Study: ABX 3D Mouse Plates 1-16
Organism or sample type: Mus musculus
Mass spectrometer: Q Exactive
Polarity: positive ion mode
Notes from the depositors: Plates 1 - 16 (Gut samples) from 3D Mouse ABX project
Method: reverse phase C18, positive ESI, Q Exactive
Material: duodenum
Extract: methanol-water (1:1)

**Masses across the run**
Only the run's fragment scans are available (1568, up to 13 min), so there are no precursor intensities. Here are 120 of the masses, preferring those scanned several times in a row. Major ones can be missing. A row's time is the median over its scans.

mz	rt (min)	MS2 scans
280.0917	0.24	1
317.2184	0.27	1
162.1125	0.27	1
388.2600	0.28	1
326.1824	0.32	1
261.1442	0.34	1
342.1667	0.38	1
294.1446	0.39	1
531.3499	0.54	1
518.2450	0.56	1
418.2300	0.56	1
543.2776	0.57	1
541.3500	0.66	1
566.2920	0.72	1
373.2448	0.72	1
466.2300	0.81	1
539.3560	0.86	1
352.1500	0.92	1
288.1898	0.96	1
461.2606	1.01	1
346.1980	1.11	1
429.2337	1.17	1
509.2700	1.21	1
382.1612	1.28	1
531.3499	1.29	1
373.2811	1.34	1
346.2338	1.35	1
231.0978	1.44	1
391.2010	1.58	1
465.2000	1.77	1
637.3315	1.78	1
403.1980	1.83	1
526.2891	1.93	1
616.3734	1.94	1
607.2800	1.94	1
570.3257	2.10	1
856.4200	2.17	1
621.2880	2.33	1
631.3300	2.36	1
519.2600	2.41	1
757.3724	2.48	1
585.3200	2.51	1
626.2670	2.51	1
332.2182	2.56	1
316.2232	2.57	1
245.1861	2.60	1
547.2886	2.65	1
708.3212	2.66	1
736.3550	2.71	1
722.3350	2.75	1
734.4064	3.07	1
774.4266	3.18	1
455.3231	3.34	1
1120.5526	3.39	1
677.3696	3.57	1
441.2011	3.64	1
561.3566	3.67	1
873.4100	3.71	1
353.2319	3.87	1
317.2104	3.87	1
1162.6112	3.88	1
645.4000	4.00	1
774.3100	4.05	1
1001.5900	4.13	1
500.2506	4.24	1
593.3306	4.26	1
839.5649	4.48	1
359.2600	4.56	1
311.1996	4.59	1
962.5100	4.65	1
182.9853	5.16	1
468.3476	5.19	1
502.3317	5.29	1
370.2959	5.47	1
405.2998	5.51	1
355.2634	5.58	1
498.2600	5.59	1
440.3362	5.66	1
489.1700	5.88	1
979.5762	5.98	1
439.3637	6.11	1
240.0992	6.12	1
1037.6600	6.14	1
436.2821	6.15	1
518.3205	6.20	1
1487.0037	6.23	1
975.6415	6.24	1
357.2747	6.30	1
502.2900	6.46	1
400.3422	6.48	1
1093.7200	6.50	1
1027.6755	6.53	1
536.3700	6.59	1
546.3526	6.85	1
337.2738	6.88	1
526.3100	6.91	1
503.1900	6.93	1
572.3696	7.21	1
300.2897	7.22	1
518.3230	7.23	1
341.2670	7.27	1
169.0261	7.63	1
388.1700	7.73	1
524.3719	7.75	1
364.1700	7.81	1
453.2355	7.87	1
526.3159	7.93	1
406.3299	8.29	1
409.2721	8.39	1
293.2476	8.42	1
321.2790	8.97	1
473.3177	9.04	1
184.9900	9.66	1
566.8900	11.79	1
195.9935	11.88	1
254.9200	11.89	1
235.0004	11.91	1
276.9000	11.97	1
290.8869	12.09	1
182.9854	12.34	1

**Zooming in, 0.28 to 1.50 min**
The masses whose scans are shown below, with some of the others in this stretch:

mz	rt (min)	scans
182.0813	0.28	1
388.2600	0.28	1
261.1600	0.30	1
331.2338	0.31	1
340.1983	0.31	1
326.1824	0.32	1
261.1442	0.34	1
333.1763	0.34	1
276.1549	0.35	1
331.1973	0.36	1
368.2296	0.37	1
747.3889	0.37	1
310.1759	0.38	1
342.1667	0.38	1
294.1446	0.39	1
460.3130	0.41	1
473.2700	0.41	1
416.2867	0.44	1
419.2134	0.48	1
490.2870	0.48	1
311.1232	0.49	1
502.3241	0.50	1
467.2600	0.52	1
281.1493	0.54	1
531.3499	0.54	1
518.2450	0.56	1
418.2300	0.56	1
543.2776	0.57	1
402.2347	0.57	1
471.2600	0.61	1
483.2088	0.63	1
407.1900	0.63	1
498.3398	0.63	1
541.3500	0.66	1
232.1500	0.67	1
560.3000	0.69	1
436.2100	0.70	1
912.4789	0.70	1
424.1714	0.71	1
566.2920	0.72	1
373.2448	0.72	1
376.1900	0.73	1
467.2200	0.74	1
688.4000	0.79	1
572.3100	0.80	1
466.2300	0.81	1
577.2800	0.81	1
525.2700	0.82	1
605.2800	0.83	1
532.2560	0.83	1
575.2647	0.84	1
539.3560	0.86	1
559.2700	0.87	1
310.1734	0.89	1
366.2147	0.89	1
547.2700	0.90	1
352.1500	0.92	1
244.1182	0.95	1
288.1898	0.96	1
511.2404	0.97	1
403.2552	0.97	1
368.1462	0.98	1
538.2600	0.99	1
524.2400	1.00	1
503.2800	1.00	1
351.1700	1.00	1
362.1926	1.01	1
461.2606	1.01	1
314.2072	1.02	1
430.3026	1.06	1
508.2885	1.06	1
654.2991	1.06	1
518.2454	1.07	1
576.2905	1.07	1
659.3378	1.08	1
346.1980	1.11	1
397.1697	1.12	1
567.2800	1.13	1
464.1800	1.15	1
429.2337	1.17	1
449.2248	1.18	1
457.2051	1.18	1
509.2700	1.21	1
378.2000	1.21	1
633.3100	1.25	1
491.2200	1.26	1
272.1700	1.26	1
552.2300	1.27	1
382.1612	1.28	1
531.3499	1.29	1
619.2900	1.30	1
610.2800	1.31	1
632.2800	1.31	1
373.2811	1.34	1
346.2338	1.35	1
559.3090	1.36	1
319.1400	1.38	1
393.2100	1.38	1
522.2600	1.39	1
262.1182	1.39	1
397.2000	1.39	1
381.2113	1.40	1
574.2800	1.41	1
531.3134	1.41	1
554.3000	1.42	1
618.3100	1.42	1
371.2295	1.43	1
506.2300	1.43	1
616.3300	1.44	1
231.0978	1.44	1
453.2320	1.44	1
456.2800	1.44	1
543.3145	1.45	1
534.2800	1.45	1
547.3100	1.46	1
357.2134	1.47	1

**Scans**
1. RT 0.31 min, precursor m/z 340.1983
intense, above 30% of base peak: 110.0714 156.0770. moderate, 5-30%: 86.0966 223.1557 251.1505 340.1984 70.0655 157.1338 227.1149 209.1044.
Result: Tentatively CC(C)CC(N)C(=O)NC(Cc1cnc[nH]1)C(=O)NC(C)C(=O)O or a related isomer (C15H25N5O4, [M+H]+). Confidence 0.51. Class: Polypeptides.
Peak formulas, by exact mass: m/z 70.0655 C4H8N+; m/z 86.0966 C5H12N+; m/z 110.0714 C5H8N3+; m/z 156.0770 C6H10N3O2+; m/z 157.1338 C8H17N2O+; m/z 209.1044 C9H13N4O2+; m/z 223.1557 C11H19N4O+; m/z 227.1149 C9H15N4O3+; m/z 251.1505 C12H19N4O2+ (loss of C3H7NO2); m/z 340.1984 precursor

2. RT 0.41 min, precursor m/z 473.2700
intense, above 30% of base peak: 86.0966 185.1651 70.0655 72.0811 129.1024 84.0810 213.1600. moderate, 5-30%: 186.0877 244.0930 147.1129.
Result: Tentative composition C20H37N6O7+. Confidence 0.55.
Peak formulas, by exact mass: m/z 70.0655 C4H8N+; m/z 72.0811 C4H10N+; m/z 84.0810 C5H10N+; m/z 86.0966 C5H12N+; m/z 147.1129 C6H15N2O2+; m/z 185.1651 C10H21N2O+; m/z 186.0877 C7H12N3O3+; m/z 213.1600 C11H21N2O2+; m/z 244.0930 C9H14N3O5+

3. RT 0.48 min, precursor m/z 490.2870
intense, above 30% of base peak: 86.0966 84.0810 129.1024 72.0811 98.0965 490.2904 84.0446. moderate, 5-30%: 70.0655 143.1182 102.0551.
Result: Likely formula C21H39N5O8 ([M+H]+, ion C21H40N5O8+). This scan alone may not settle the call. Confidence 0.80.
Peak formulas, by exact mass: m/z 70.0655 C4H8N+; m/z 72.0811 C4H10N+; m/z 84.0446 C4H6NO+; m/z 84.0810 C5H10N+; m/z 86.0966 C5H12N+; m/z 98.0965 C6H12N+; m/z 102.0551 C4H8NO2+; m/z 143.1182 C7H15N2O+; m/z 490.2904 precursor

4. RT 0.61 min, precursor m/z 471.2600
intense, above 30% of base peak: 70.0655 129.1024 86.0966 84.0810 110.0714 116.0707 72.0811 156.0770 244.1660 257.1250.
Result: By mass alone: 156.0770 C6H10N3O2+, 116.0707 C5H10NO2+, 110.0714 C5H8N3+, 86.0966 C5H12N+, 84.0810 C5H10N+, 72.0811 C4H10N+, 70.0655 C4H8N+. Possible markers: 110.0714 (histidine immonium), 86.0966 (leucine or isoleucine immonium), 84.0810 (lysine or pipecolate immonium).

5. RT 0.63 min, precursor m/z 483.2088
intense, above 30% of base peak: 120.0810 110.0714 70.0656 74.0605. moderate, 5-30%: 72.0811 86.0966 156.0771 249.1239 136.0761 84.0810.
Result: Likely formula C21H30N4O9 ([M+H]+, ion C21H31N4O9+). Confidence 0.88. Class: Polypeptides.
Peak formulas, by exact mass: m/z 70.0656 C4H8N+; m/z 72.0811 C4H10N+; m/z 74.0605 C3H8NO+; m/z 84.0810 C5H10N+; m/z 86.0966 C5H12N+; m/z 110.0714 C5H8N3+; m/z 120.0810 C8H10N+; m/z 136.0761 C8H10NO+; m/z 156.0771 C6H10N3O2+; m/z 249.1239 C13H17N2O3+
Candidates for C21H30N4O9 [M+H]+, with the chance of each: CC(O)C(NC(=O)C(CCC(=O)O)NC(=O)C(N)Cc1ccccc1)C(=O)NC(CO)C(=O)O (in silico) 9%; CC(O)C(NC(=O)C(N)Cc1ccccc1)C(=O)NC(CCC(=O)O)C(=O)NC(CO)C(=O)O (in silico) 5%; not listed 86%

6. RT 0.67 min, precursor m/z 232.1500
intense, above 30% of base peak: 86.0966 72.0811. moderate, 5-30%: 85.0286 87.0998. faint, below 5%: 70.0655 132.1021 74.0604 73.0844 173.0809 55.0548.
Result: By mass alone: 72.0811 C4H10N+.

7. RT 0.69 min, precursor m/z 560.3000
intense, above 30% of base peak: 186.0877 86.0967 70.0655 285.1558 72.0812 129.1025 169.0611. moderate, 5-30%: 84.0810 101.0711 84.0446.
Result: By mass alone: 169.0611 C7H9N2O3+, 101.0711 C4H9N2O+, 86.0967 C5H12N+, 84.0810 C5H10N+, 84.0446 C4H6NO+, 72.0812 C4H10N+, 70.0655 C4H8N+. Possible markers: 86.0967 (leucine or isoleucine immonium), 84.0810 (lysine or pipecolate immonium), 84.0446 (glutamate or glutamine fragment). Tentative formulas, best first: C26H46N3O8S+, score 0.36.

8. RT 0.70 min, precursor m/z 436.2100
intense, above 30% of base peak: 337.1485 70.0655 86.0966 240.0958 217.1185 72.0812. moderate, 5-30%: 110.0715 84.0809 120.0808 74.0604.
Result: By mass alone: 120.0808 C8H10N+, 110.0715 C5H8N3+, 86.0966 C5H12N+, 84.0809 C5H10N+, 74.0604 C3H8NO+, 72.0812 C4H10N+, 70.0655 C4H8N+. Possible markers: 120.0808 (phenylalanine immonium), 110.0715 (histidine immonium), 86.0966 (leucine or isoleucine immonium).

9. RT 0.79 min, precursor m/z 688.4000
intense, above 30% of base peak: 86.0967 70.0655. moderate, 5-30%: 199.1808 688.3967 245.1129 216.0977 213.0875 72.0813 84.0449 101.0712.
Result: Tentative composition C29H54N9O10+. Confidence 0.81.
Peak formulas, by exact mass: m/z 70.0655 C4H8N+; m/z 72.0813 C4H10N+; m/z 84.0449 C4H6NO+; m/z 86.0967 C5H12N+; m/z 101.0712 C4H9N2O+; m/z 199.1808 C11H23N2O+; m/z 213.0875 C9H13N2O4+; m/z 216.0977 C8H14N3O4+; m/z 245.1129 C10H17N2O5+; m/z 688.3967 precursor

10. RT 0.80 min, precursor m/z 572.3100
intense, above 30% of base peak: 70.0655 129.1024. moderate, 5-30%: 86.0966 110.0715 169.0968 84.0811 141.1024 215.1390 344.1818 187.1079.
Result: By mass alone: 141.1024 C7H13N2O+, 110.0715 C5H8N3+, 86.0966 C5H12N+, 84.0811 C5H10N+, 70.0655 C4H8N+. Possible markers: 110.0715 (histidine immonium), 86.0966 (leucine or isoleucine immonium), 84.0811 (lysine or pipecolate immonium).

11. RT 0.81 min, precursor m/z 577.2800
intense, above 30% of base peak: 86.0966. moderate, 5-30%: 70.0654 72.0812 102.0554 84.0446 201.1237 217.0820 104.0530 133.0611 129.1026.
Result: By mass alone: 102.0554 C4H8NO2+, 86.0966 C5H12N+, 84.0446 C4H6NO+, 72.0812 C4H10N+, 70.0654 C4H8N+. Possible markers: 86.0966 (leucine or isoleucine immonium), 84.0446 (glutamate or glutamine fragment), 70.0654 (proline immonium).

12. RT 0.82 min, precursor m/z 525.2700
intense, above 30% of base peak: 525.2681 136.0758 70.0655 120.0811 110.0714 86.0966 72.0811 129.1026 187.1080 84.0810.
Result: By mass alone: 136.0758 C8H10NO+, 120.0811 C8H10N+, 110.0714 C5H8N3+, 86.0966 C5H12N+, 84.0810 C5H10N+, 72.0811 C4H10N+, 70.0655 C4H8N+. Possible markers: 136.0758 (tyrosine immonium), 120.0811 (phenylalanine immonium), 110.0714 (histidine immonium).

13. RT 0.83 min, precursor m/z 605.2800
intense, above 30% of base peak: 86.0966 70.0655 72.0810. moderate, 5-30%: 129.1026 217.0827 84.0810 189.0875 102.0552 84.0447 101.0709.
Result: Likely formula C24H40N6O12 ([M+H]+, ion C24H41N6O12+). Confidence 0.85. Class: Polypeptides. This scan alone may not settle the call.
Peak formulas, by exact mass: m/z 70.0655 C4H8N+; m/z 72.0810 C4H10N+; m/z 84.0447 C4H6NO+; m/z 84.0810 C5H10N+; m/z 86.0966 C5H12N+; m/z 101.0709 C4H9N2O+; m/z 102.0552 C4H8NO2+; m/z 189.0875 C7H13N2O4+

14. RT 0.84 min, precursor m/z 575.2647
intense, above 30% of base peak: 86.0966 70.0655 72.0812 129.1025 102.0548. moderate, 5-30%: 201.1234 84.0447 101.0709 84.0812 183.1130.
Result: Tentative composition C23H39N6O11+. This spectrum alone may not be enough to confirm it. Confidence 0.65.
Peak formulas, by exact mass: m/z 70.0655 C4H8N+; m/z 72.0812 C4H10N+; m/z 84.0447 C4H6NO+; m/z 84.0812 C5H10N+; m/z 86.0966 C5H12N+; m/z 101.0709 C4H9N2O+; m/z 102.0548 C4H8NO2+; m/z 183.1130 C9H15N2O2+; m/z 201.1234 C9H17N2O3+

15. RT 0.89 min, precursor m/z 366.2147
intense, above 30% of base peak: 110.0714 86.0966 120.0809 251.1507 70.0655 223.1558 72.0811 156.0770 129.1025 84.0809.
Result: Tentatively CC(C)CC(N)C(=O)NC(Cc1cnc[nH]1)C(=O)N1CCCC1C(=O)O or a related isomer (C17H27N5O4, [M+H]+). Confidence 0.52.
Peak formulas, by exact mass: m/z 70.0655 C4H8N+; m/z 72.0811 C4H10N+; m/z 84.0809 C5H10N+; m/z 86.0966 C5H12N+; m/z 110.0714 C5H8N3+; m/z 120.0809 C8H10N+; m/z 156.0770 C6H10N3O2+; m/z 223.1558 C11H19N4O+; m/z 251.1507 C12H19N4O2+
Candidates for C17H27N5O4 [M+H]+, with the chance of each: CC(C)CC(N)C(=O)NC(Cc1cnc[nH]1)C(=O)N1CCCC1C(=O)O 4%; CC(C)CC(NC(=O)C(N)Cc1cnc[nH]1)C(=O)N1CCCC1C(=O)O 4%; CCC(C)C(NC(=O)C(N)Cc1cnc[nH]1)C(=O)N1CCCC1C(=O)O 4%; not listed 88%

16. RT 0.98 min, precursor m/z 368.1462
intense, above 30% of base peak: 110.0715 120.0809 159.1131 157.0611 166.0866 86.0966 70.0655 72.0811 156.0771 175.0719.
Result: Tentatively Ser-Asp-Phe, NC(CO)C(=O)NC(CC(=O)O)C(=O)NC(Cc1ccccc1)C(=O)O or a related isomer (C16H21N3O7, [M+H]+). Confidence 0.52. Class: Polypeptides.
Peak formulas, by exact mass: m/z 70.0655 C4H8N+; m/z 72.0811 C4H10N+; m/z 86.0966 C5H12N+; m/z 110.0715 C5H8N3+; m/z 120.0809 C8H10N+; m/z 156.0771 C6H10N3O2+; m/z 157.0611 C6H9N2O3+; m/z 159.1131 C7H15N2O2+; m/z 166.0866 C9H12NO2+; m/z 175.0719 C6H11N2O4+
Candidates for C16H21N3O7 [M+H]+, with the chance of each: Ser-Asp-Phe, NC(CO)C(=O)NC(CC(=O)O)C(=O)NC(Cc1ccccc1)C(=O)O 35%; not listed 65%

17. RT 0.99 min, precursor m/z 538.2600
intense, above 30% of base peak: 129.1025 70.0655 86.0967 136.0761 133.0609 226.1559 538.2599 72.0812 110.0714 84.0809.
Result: By mass alone: 136.0761 C8H10NO+, 110.0714 C5H8N3+, 86.0967 C5H12N+, 84.0809 C5H10N+, 72.0812 C4H10N+, 70.0655 C4H8N+. Possible markers: 136.0761 (tyrosine immonium), 110.0714 (histidine immonium), 86.0967 (leucine or isoleucine immonium).

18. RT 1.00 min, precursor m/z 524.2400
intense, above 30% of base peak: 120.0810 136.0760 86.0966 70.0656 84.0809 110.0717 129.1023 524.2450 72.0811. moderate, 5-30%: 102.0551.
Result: By mass alone: 136.0760 C8H10NO+, 120.0810 C8H10N+, 110.0717 C5H8N3+, 102.0551 C4H8NO2+, 86.0966 C5H12N+, 84.0809 C5H10N+, 72.0811 C4H10N+, 70.0656 C4H8N+. Possible markers: 136.0760 (tyrosine immonium), 120.0810 (phenylalanine immonium), 110.0717 (histidine immonium). Tentative formulas, best first: C28H34N3O7+, score 0.09.

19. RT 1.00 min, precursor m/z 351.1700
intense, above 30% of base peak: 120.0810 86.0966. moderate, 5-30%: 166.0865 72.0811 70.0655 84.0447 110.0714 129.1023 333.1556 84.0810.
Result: By mass alone: 120.0810 C8H10N+, 110.0714 C5H8N3+, 86.0966 C5H12N+, 84.0810 C5H10N+, 84.0447 C4H6NO+, 72.0811 C4H10N+, 70.0655 C4H8N+. Possible markers: 120.0810 (phenylalanine immonium), 86.0966 (leucine or isoleucine immonium), 70.0655 (proline immonium). Tentative formulas, best first: C13H27N4O5S+, score 0.36.

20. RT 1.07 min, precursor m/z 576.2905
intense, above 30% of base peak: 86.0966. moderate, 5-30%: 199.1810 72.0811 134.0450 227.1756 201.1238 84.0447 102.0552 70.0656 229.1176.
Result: Tentative composition C24H42N5O11+. Confidence 0.75.
Peak formulas, by exact mass: m/z 70.0656 C4H8N+; m/z 72.0811 C4H10N+; m/z 84.0447 C4H6NO+; m/z 86.0966 C5H12N+; m/z 102.0552 C4H8NO2+; m/z 134.0450 C4H8NO4+; m/z 199.1810 C11H23N2O+; m/z 201.1238 C9H17N2O3+; m/z 227.1756 C12H23N2O2+

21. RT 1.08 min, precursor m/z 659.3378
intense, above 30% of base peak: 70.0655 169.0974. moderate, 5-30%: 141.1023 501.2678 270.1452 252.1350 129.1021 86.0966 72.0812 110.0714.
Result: Likely formula C27H46N8O11 ([M+H]+, ion C27H47N8O11+). Confidence 0.81. Class: Polypeptides.
Peak formulas, by exact mass: m/z 70.0655 C4H8N+; m/z 72.0812 C4H10N+; m/z 86.0966 C5H12N+; m/z 110.0714 C5H8N3+; m/z 141.1023 C7H13N2O+; m/z 169.0974 C8H13N2O2+; m/z 252.1350 C12H18N3O3+; m/z 270.1452 C12H20N3O4+

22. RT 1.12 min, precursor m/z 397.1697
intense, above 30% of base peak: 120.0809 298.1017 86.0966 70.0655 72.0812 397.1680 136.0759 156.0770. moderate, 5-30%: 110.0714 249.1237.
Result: Tentative composition C15H26N4NaO7+. Another ion of the same compound would help confirm this. Confidence 0.66.
Peak formulas, by exact mass: m/z 70.0655 C4H8N+; m/z 72.0812 C4H10N+; m/z 86.0966 C5H12N+; m/z 110.0714 C5H8N3+; m/z 120.0809 C8H10N+; m/z 136.0759 C8H10NO+; m/z 156.0770 C6H10N3O2+; m/z 249.1237 C13H17N2O3+; m/z 298.1017 C10H17N3NaO6+ (loss of C5H9NO); m/z 397.1680 precursor

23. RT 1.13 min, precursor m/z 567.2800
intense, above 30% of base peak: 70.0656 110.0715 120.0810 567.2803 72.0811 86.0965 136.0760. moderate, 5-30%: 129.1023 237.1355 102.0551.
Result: By mass alone: 136.0760 C8H10NO+, 120.0810 C8H10N+, 110.0715 C5H8N3+, 102.0551 C4H8NO2+, 86.0965 C5H12N+, 72.0811 C4H10N+, 70.0656 C4H8N+. Possible markers: 136.0760 (tyrosine immonium), 120.0810 (phenylalanine immonium), 110.0715 (histidine immonium).

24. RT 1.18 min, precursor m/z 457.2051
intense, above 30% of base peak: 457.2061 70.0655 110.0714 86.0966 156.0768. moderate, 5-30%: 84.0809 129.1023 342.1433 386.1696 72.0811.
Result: Likely formula C21H30N4O6 ([M+Na]+, ion C21H30N4NaO6+). Confidence 0.88. Class: Polypeptides.
Peak formulas, by exact mass: m/z 70.0655 C4H8N+; m/z 72.0811 C4H10N+; m/z 84.0809 C5H10N+; m/z 86.0966 C5H12N+; m/z 110.0714 C5H8N3+; m/z 156.0768 C6H10N3O2+; m/z 342.1433 C16H21N3NaO4+; m/z 386.1696 C18H25N3NaO5+ (loss of C3H5NO); m/z 457.2061 precursor
Candidates for C21H30N4O6 [M+Na]+, with the chance of each: CC(NC(=O)C1CCCN1C(=O)C(NC(=O)C(N)Cc1ccccc1)C(C)O)C(=O)O (in silico) 8%; CC(NC(=O)C1CCCN1C(=O)C(Cc1ccccc1)NC(=O)C(N)C(C)O)C(=O)O (in silico) 5%; not listed 87%

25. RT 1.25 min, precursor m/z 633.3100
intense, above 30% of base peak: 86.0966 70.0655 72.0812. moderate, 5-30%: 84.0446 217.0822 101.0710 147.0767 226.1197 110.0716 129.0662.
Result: By mass alone: 147.0767 C5H11N2O3+, 129.0662 C5H9N2O2+, 110.0716 C5H8N3+, 101.0710 C4H9N2O+, 86.0966 C5H12N+, 84.0446 C4H6NO+, 72.0812 C4H10N+, 70.0655 C4H8N+. Possible markers: 86.0966 (leucine or isoleucine immonium), 84.0446 (glutamate or glutamine fragment), 70.0655 (proline immonium).

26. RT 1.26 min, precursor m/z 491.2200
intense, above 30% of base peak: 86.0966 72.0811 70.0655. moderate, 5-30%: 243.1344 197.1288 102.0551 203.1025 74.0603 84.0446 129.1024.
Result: By mass alone: 102.0551 C4H8NO2+, 86.0966 C5H12N+, 84.0446 C4H6NO+, 74.0603 C3H8NO+, 72.0811 C4H10N+, 70.0655 C4H8N+. Possible markers: 86.0966 (leucine or isoleucine immonium), 84.0446 (glutamate or glutamine fragment), 70.0655 (proline immonium). Tentative formulas, best first: C25H35N2O6S+, score 0.10.

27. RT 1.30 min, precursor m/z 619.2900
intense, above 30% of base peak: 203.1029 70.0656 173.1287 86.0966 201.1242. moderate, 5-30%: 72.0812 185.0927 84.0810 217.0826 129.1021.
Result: Tentative composition C25H43N6O12+. Confidence 0.59.
Peak formulas, by exact mass: m/z 70.0656 C4H8N+; m/z 72.0812 C4H10N+; m/z 84.0810 C5H10N+; m/z 86.0966 C5H12N+; m/z 173.1287 C8H17N2O2+; m/z 185.0927 C8H13N2O3+; m/z 201.1242 C9H17N2O3+; m/z 203.1029 C8H15N2O4+

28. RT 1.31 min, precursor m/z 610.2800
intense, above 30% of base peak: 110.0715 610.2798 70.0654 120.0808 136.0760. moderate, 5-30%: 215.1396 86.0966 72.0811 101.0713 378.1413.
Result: By mass alone: 136.0760 C8H10NO+, 120.0808 C8H10N+, 110.0715 C5H8N3+, 101.0713 C4H9N2O+, 86.0966 C5H12N+, 72.0811 C4H10N+, 70.0654 C4H8N+. Possible markers: 136.0760 (tyrosine immonium), 120.0808 (phenylalanine immonium), 110.0715 (histidine immonium).

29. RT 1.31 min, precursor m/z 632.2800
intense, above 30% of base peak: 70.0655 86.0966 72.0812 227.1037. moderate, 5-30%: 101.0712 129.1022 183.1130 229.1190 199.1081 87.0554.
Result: By mass alone: 101.0712 C4H9N2O+, 87.0554 C3H7N2O+, 86.0966 C5H12N+, 72.0812 C4H10N+, 70.0655 C4H8N+. Possible markers: 86.0966 (leucine or isoleucine immonium), 70.0655 (proline immonium).

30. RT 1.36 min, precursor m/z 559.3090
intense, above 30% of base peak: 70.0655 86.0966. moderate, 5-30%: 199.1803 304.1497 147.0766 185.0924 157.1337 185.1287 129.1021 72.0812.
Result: Tentative composition C24H43N6O9+. Confidence 0.67.
Peak formulas, by exact mass: m/z 70.0655 C4H8N+; m/z 72.0812 C4H10N+; m/z 86.0966 C5H12N+; m/z 147.0766 C5H11N2O3+; m/z 157.1337 C8H17N2O+; m/z 185.0924 C8H13N2O3+; m/z 185.1287 C9H17N2O2+; m/z 199.1803 C11H23N2O+

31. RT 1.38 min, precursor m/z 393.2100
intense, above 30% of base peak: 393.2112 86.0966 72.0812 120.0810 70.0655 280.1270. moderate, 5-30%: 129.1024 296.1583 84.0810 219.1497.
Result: Tentative composition C17H30N4NaO5+. Another ion of the same compound would help confirm this. Confidence 0.87.
Peak formulas, by exact mass: m/z 70.0655 C4H8N+; m/z 72.0812 C4H10N+; m/z 84.0810 C5H10N+; m/z 86.0966 C5H12N+; m/z 120.0810 C8H10N+; m/z 219.1497 C13H19N2O+; m/z 280.1270 C11H19N3NaO4+; m/z 296.1583 C12H23N3NaO4+ (loss of C5H7NO); m/z 393.2112 precursor

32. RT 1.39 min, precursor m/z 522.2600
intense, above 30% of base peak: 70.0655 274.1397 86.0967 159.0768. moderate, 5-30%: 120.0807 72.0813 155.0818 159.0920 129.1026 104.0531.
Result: Likely formula C21H39N5O8S ([M+H]+, ion C21H40N5O8S+). This scan alone may not settle the call. Confidence 0.82.
Peak formulas, by exact mass: m/z 70.0655 C4H8N+; m/z 72.0813 C4H10N+; m/z 86.0967 C5H12N+; m/z 104.0531 C4H10NS+; m/z 120.0807 C8H10N+; m/z 155.0818 C7H11N2O2+; m/z 159.0768 C6H11N2O3+; m/z 159.0920 C10H11N2+; m/z 274.1397 C11H20N3O5+

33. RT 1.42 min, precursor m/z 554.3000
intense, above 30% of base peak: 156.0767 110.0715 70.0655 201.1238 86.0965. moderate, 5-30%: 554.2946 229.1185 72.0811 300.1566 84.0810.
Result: Likely formula C26H43N5O6S ([M+H]+, ion C26H44N5O6S+). This scan alone may not settle the call. Confidence 0.89.
Peak formulas, by exact mass: m/z 70.0655 C4H8N+; m/z 72.0811 C4H10N+; m/z 84.0810 C5H10N+; m/z 86.0965 C5H12N+; m/z 110.0715 C5H8N3+; m/z 156.0767 C6H10N3O2+; m/z 201.1238 C9H17N2O3+; m/z 229.1185 C10H17N2O4+; m/z 300.1566 C13H22N3O5+

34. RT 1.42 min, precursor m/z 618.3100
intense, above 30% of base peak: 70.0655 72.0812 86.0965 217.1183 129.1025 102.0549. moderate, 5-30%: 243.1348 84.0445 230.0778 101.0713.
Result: By mass alone: 102.0549 C4H8NO2+, 101.0713 C4H9N2O+, 86.0965 C5H12N+, 84.0445 C4H6NO+, 72.0812 C4H10N+, 70.0655 C4H8N+. Possible markers: 86.0965 (leucine or isoleucine immonium), 84.0445 (glutamate or glutamine fragment), 70.0655 (proline immonium).

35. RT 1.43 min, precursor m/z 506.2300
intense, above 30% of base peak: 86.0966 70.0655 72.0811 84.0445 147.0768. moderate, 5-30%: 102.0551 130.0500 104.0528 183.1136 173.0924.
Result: By mass alone: 173.0924 C7H13N2O3+, 147.0768 C5H11N2O3+, 130.0500 C5H8NO3+, 102.0551 C4H8NO2+, 86.0966 C5H12N+, 84.0445 C4H6NO+, 72.0811 C4H10N+, 70.0655 C4H8N+. Possible markers: 86.0966 (leucine or isoleucine immonium), 84.0445 (glutamate or glutamine fragment), 70.0655 (proline immonium).

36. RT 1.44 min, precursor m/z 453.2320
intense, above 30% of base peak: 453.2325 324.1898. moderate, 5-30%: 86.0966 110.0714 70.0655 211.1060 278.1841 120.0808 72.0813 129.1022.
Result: Tentative composition C19H34N4NaO7+. Another ion of the same compound would help confirm this. Confidence 0.83.
Peak formulas, by exact mass: m/z 70.0655 C4H8N+; m/z 72.0813 C4H10N+; m/z 86.0966 C5H12N+; m/z 110.0714 C5H8N3+; m/z 120.0808 C8H10N+; m/z 211.1060 C8H16N2NaO3+; m/z 278.1841 C13H25N3NaO2+; m/z 324.1898 C14H27N3NaO4+; m/z 453.2325 precursor

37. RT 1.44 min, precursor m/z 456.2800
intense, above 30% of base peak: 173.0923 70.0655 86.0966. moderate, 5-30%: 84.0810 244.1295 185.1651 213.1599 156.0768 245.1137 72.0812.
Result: Tentative composition C21H38N5O6+. Confidence 0.65.
Peak formulas, by exact mass: m/z 70.0655 C4H8N+; m/z 72.0812 C4H10N+; m/z 84.0810 C5H10N+; m/z 86.0966 C5H12N+; m/z 156.0768 C6H10N3O2+; m/z 173.0923 C7H13N2O3+; m/z 185.1651 C10H21N2O+; m/z 213.1599 C11H21N2O2+; m/z 244.1295 C10H18N3O4+; m/z 245.1137 C10H17N2O5+

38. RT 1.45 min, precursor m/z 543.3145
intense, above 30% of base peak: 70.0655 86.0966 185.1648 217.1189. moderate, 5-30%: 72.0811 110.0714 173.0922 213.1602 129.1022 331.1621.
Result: Likely formula C24H42N6O8 ([M+H]+, ion C24H43N6O8+). This scan alone may not settle the call. Confidence 0.81.
Peak formulas, by exact mass: m/z 70.0655 C4H8N+; m/z 72.0811 C4H10N+; m/z 86.0966 C5H12N+; m/z 110.0714 C5H8N3+; m/z 173.0922 C7H13N2O3+; m/z 185.1648 C10H21N2O+; m/z 213.1602 C11H21N2O2+; m/z 331.1621 C13H23N4O6+
Candidates for C24H42N6O8 [M+H]+, with the chance of each: CCC(C)C(NC(=O)C(NC(=O)C1CCCN1)C(C)C)C(=O)NC(CO)C(=O)NC(CCC(N)=O)C(=O)O (in silico) 12%; not listed 88%

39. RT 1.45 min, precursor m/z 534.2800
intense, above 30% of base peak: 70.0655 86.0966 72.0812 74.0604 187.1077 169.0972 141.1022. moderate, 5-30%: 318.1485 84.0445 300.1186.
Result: By mass alone: 169.0972 C8H13N2O2+, 141.1022 C7H13N2O+, 86.0966 C5H12N+, 84.0445 C4H6NO+, 74.0604 C3H8NO+, 72.0812 C4H10N+, 70.0655 C4H8N+. Possible markers: 86.0966 (leucine or isoleucine immonium), 84.0445 (glutamate or glutamine fragment), 70.0655 (proline immonium). Tentative formulas, best first: C27H40N3O8+, score 0.10.

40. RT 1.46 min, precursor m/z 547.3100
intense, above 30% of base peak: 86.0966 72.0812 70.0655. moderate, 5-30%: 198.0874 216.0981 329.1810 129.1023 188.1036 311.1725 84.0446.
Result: Tentative composition C28H43N4O7+. This spectrum alone may not be enough to confirm it. Confidence 0.56.
Peak formulas, by exact mass: m/z 70.0655 C4H8N+; m/z 72.0812 C4H10N+; m/z 84.0446 C4H6NO+; m/z 86.0966 C5H12N+; m/z 188.1036 C7H14N3O3+; m/z 198.0874 C8H12N3O3+; m/z 216.0981 C8H14N3O4+; m/z 311.1725 C14H23N4O4+; m/z 329.1810 C14H25N4O5+

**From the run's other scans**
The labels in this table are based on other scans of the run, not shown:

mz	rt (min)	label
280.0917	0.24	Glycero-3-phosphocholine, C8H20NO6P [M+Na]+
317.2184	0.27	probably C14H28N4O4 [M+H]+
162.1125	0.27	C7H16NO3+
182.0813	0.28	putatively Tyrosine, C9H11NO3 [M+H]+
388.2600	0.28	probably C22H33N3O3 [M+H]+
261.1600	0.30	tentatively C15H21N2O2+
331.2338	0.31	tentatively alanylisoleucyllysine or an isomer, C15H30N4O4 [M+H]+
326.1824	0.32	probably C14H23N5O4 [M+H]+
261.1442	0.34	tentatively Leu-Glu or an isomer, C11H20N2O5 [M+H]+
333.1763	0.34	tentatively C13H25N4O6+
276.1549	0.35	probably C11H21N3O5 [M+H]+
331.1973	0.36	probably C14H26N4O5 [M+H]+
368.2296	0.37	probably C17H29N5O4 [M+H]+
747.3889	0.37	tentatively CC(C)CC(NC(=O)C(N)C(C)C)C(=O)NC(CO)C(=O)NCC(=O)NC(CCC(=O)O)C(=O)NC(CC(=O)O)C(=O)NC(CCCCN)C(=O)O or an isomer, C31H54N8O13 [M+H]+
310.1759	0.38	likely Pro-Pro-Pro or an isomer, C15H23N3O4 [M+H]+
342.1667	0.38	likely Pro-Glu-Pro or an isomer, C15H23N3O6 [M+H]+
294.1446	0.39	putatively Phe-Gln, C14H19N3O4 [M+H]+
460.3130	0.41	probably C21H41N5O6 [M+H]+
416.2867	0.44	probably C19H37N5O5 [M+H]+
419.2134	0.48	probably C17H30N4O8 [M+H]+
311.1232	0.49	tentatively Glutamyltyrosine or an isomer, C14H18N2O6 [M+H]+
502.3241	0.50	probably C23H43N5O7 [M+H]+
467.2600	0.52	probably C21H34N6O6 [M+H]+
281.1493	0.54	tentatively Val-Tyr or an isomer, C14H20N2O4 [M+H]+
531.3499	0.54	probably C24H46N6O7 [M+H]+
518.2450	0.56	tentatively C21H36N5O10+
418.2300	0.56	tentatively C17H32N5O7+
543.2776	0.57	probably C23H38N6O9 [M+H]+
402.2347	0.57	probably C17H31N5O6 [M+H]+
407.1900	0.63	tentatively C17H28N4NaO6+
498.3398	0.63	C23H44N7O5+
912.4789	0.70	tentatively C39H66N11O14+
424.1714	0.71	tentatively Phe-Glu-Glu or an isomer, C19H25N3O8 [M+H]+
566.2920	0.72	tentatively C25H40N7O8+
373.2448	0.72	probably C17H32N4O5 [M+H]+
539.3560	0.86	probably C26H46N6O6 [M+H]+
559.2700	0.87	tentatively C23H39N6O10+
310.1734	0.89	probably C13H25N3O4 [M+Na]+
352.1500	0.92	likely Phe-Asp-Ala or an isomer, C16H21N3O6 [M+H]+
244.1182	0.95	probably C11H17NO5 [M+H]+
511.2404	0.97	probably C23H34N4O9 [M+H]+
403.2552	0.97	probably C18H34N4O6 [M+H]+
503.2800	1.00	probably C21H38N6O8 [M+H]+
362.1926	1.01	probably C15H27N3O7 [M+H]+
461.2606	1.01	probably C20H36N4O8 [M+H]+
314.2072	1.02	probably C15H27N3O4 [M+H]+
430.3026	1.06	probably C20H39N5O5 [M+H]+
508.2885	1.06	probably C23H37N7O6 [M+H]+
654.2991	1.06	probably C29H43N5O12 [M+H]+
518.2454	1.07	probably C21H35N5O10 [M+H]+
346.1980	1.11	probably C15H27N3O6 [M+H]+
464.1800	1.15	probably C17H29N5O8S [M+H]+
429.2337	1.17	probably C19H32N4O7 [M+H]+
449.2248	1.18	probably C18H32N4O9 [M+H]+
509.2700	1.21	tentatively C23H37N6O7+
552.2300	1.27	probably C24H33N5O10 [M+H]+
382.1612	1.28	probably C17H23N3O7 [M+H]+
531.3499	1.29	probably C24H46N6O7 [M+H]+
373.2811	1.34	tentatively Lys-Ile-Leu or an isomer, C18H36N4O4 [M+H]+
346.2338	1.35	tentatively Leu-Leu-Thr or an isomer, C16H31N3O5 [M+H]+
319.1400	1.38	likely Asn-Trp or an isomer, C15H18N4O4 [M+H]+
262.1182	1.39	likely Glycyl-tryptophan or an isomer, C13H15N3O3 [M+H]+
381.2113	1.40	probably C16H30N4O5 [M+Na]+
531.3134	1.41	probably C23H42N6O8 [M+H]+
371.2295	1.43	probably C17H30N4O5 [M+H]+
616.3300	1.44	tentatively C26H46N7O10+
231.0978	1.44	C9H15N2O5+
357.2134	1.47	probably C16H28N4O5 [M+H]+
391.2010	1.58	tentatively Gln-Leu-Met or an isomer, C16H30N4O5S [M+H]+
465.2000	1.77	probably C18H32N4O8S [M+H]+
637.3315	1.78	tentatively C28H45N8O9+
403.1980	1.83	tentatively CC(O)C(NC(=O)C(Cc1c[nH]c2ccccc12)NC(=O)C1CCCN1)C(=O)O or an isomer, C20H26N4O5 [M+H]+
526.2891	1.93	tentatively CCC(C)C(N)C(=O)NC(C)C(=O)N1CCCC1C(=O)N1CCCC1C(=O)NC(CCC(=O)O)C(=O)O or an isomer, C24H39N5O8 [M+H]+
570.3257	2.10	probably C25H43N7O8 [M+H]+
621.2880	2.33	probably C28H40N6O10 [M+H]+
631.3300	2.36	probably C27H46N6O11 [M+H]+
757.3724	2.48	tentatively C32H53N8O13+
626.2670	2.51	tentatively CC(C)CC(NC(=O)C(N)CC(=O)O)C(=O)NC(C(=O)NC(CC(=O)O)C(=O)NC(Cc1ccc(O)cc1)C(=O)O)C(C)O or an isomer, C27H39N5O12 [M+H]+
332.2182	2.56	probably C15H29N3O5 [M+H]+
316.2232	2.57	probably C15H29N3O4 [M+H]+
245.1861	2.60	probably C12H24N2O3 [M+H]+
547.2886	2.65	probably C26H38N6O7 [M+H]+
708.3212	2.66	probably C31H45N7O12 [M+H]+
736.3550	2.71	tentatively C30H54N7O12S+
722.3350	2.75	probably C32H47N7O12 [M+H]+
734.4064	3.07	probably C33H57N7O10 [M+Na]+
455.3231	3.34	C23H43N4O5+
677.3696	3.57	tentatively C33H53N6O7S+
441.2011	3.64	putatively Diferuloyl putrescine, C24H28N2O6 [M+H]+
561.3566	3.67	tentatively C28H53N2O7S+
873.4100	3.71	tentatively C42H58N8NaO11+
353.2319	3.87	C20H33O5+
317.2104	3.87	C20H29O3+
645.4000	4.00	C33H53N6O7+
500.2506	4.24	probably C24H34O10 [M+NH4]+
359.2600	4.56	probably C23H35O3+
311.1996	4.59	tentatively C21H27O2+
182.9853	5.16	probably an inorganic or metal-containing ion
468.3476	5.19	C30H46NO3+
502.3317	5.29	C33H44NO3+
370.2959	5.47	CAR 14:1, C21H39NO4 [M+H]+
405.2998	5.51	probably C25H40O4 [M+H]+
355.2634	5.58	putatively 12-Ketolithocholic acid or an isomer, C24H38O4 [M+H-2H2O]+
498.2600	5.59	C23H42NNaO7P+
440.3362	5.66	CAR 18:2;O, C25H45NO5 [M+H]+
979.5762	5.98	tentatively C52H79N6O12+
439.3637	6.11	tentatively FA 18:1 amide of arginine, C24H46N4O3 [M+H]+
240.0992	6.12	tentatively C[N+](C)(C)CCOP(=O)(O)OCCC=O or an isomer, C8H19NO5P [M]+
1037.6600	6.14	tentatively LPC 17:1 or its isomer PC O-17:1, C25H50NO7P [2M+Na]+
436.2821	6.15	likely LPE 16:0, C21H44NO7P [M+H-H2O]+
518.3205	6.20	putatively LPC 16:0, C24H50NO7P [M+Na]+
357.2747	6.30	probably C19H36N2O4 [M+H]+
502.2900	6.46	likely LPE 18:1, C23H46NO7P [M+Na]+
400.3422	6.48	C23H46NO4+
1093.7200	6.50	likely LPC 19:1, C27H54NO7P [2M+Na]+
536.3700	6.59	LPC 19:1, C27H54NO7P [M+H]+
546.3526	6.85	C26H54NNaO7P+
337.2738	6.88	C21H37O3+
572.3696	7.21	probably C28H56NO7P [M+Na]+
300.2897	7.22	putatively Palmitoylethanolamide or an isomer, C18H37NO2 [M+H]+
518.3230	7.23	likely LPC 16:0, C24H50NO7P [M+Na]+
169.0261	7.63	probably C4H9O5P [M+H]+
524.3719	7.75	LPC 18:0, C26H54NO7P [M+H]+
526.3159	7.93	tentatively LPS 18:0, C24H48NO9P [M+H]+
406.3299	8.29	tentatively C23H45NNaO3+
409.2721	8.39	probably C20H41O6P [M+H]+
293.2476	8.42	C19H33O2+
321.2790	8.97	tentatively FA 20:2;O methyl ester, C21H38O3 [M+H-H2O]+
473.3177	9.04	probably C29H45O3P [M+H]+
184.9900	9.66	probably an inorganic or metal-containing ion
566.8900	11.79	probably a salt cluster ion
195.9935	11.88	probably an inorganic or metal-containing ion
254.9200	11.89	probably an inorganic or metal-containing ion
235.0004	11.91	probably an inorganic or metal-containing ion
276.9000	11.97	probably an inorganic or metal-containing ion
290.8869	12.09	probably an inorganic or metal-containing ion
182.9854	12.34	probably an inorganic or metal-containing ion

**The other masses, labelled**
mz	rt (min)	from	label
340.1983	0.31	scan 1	tentatively CC(C)CC(N)C(=O)NC(Cc1cnc[nH]1)C(=O)NC(C)C(=O)O or an isomer, C15H25N5O4 [M+H]+
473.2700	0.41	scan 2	tentatively C20H37N6O7+
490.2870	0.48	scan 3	probably C21H39N5O8 [M+H]+
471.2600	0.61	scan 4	unknown
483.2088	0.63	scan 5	probably C21H30N4O9 [M+H]+
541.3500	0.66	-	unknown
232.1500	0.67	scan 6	unknown
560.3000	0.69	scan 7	unknown
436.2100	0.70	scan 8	unknown
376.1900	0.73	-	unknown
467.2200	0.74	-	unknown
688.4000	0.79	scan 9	tentatively C29H54N9O10+
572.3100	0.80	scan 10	unknown
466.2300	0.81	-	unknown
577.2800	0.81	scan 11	unknown
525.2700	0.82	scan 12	unknown
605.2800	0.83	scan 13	probably C24H40N6O12 [M+H]+
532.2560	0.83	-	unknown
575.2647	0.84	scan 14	tentatively C23H39N6O11+
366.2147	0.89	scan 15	tentatively CC(C)CC(N)C(=O)NC(Cc1cnc[nH]1)C(=O)N1CCCC1C(=O)O or an isomer, C17H27N5O4 [M+H]+
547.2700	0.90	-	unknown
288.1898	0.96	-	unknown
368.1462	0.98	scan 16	tentatively Ser-Asp-Phe or an isomer, C16H21N3O7 [M+H]+
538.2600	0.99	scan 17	unknown
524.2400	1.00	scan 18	unknown
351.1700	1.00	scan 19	unknown
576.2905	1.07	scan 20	tentatively C24H42N5O11+
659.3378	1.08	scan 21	probably C27H46N8O11 [M+H]+
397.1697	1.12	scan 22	tentatively C15H26N4NaO7+
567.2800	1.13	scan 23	unknown
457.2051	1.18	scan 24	probably C21H30N4O6 [M+Na]+
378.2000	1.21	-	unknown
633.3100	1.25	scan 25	unknown
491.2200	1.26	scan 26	unknown
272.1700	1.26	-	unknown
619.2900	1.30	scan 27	tentatively C25H43N6O12+
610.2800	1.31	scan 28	unknown
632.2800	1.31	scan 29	unknown
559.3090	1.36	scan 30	tentatively C24H43N6O9+
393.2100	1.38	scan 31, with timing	probably [M+Na]+ of the molecule that gives 371.2295 (C17H30N4O5)
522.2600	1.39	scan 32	probably C21H39N5O8S [M+H]+
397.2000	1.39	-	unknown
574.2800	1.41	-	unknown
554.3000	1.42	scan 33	probably C26H43N5O6S [M+H]+
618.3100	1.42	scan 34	unknown
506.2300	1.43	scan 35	unknown
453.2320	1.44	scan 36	tentatively C19H34N4NaO7+
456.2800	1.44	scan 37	tentatively C21H38N5O6+
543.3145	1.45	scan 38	probably C24H42N6O8 [M+H]+
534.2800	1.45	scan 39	unknown
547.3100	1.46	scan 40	tentatively C28H43N4O7+
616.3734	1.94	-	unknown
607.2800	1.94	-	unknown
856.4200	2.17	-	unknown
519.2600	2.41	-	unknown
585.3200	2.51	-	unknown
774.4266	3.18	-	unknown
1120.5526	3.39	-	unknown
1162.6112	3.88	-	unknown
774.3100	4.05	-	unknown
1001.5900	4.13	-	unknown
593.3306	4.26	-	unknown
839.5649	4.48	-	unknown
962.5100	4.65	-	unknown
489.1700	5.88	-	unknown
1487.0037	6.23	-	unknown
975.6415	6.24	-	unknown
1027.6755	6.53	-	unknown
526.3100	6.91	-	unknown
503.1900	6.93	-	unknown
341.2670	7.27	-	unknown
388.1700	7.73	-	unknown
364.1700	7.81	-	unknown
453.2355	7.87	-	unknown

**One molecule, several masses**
- At 1.43 min, 2 masses probably come from one molecule, C17H30N4O5: 371.2295 [M+H]+ and 393.2100 [M+Na]+.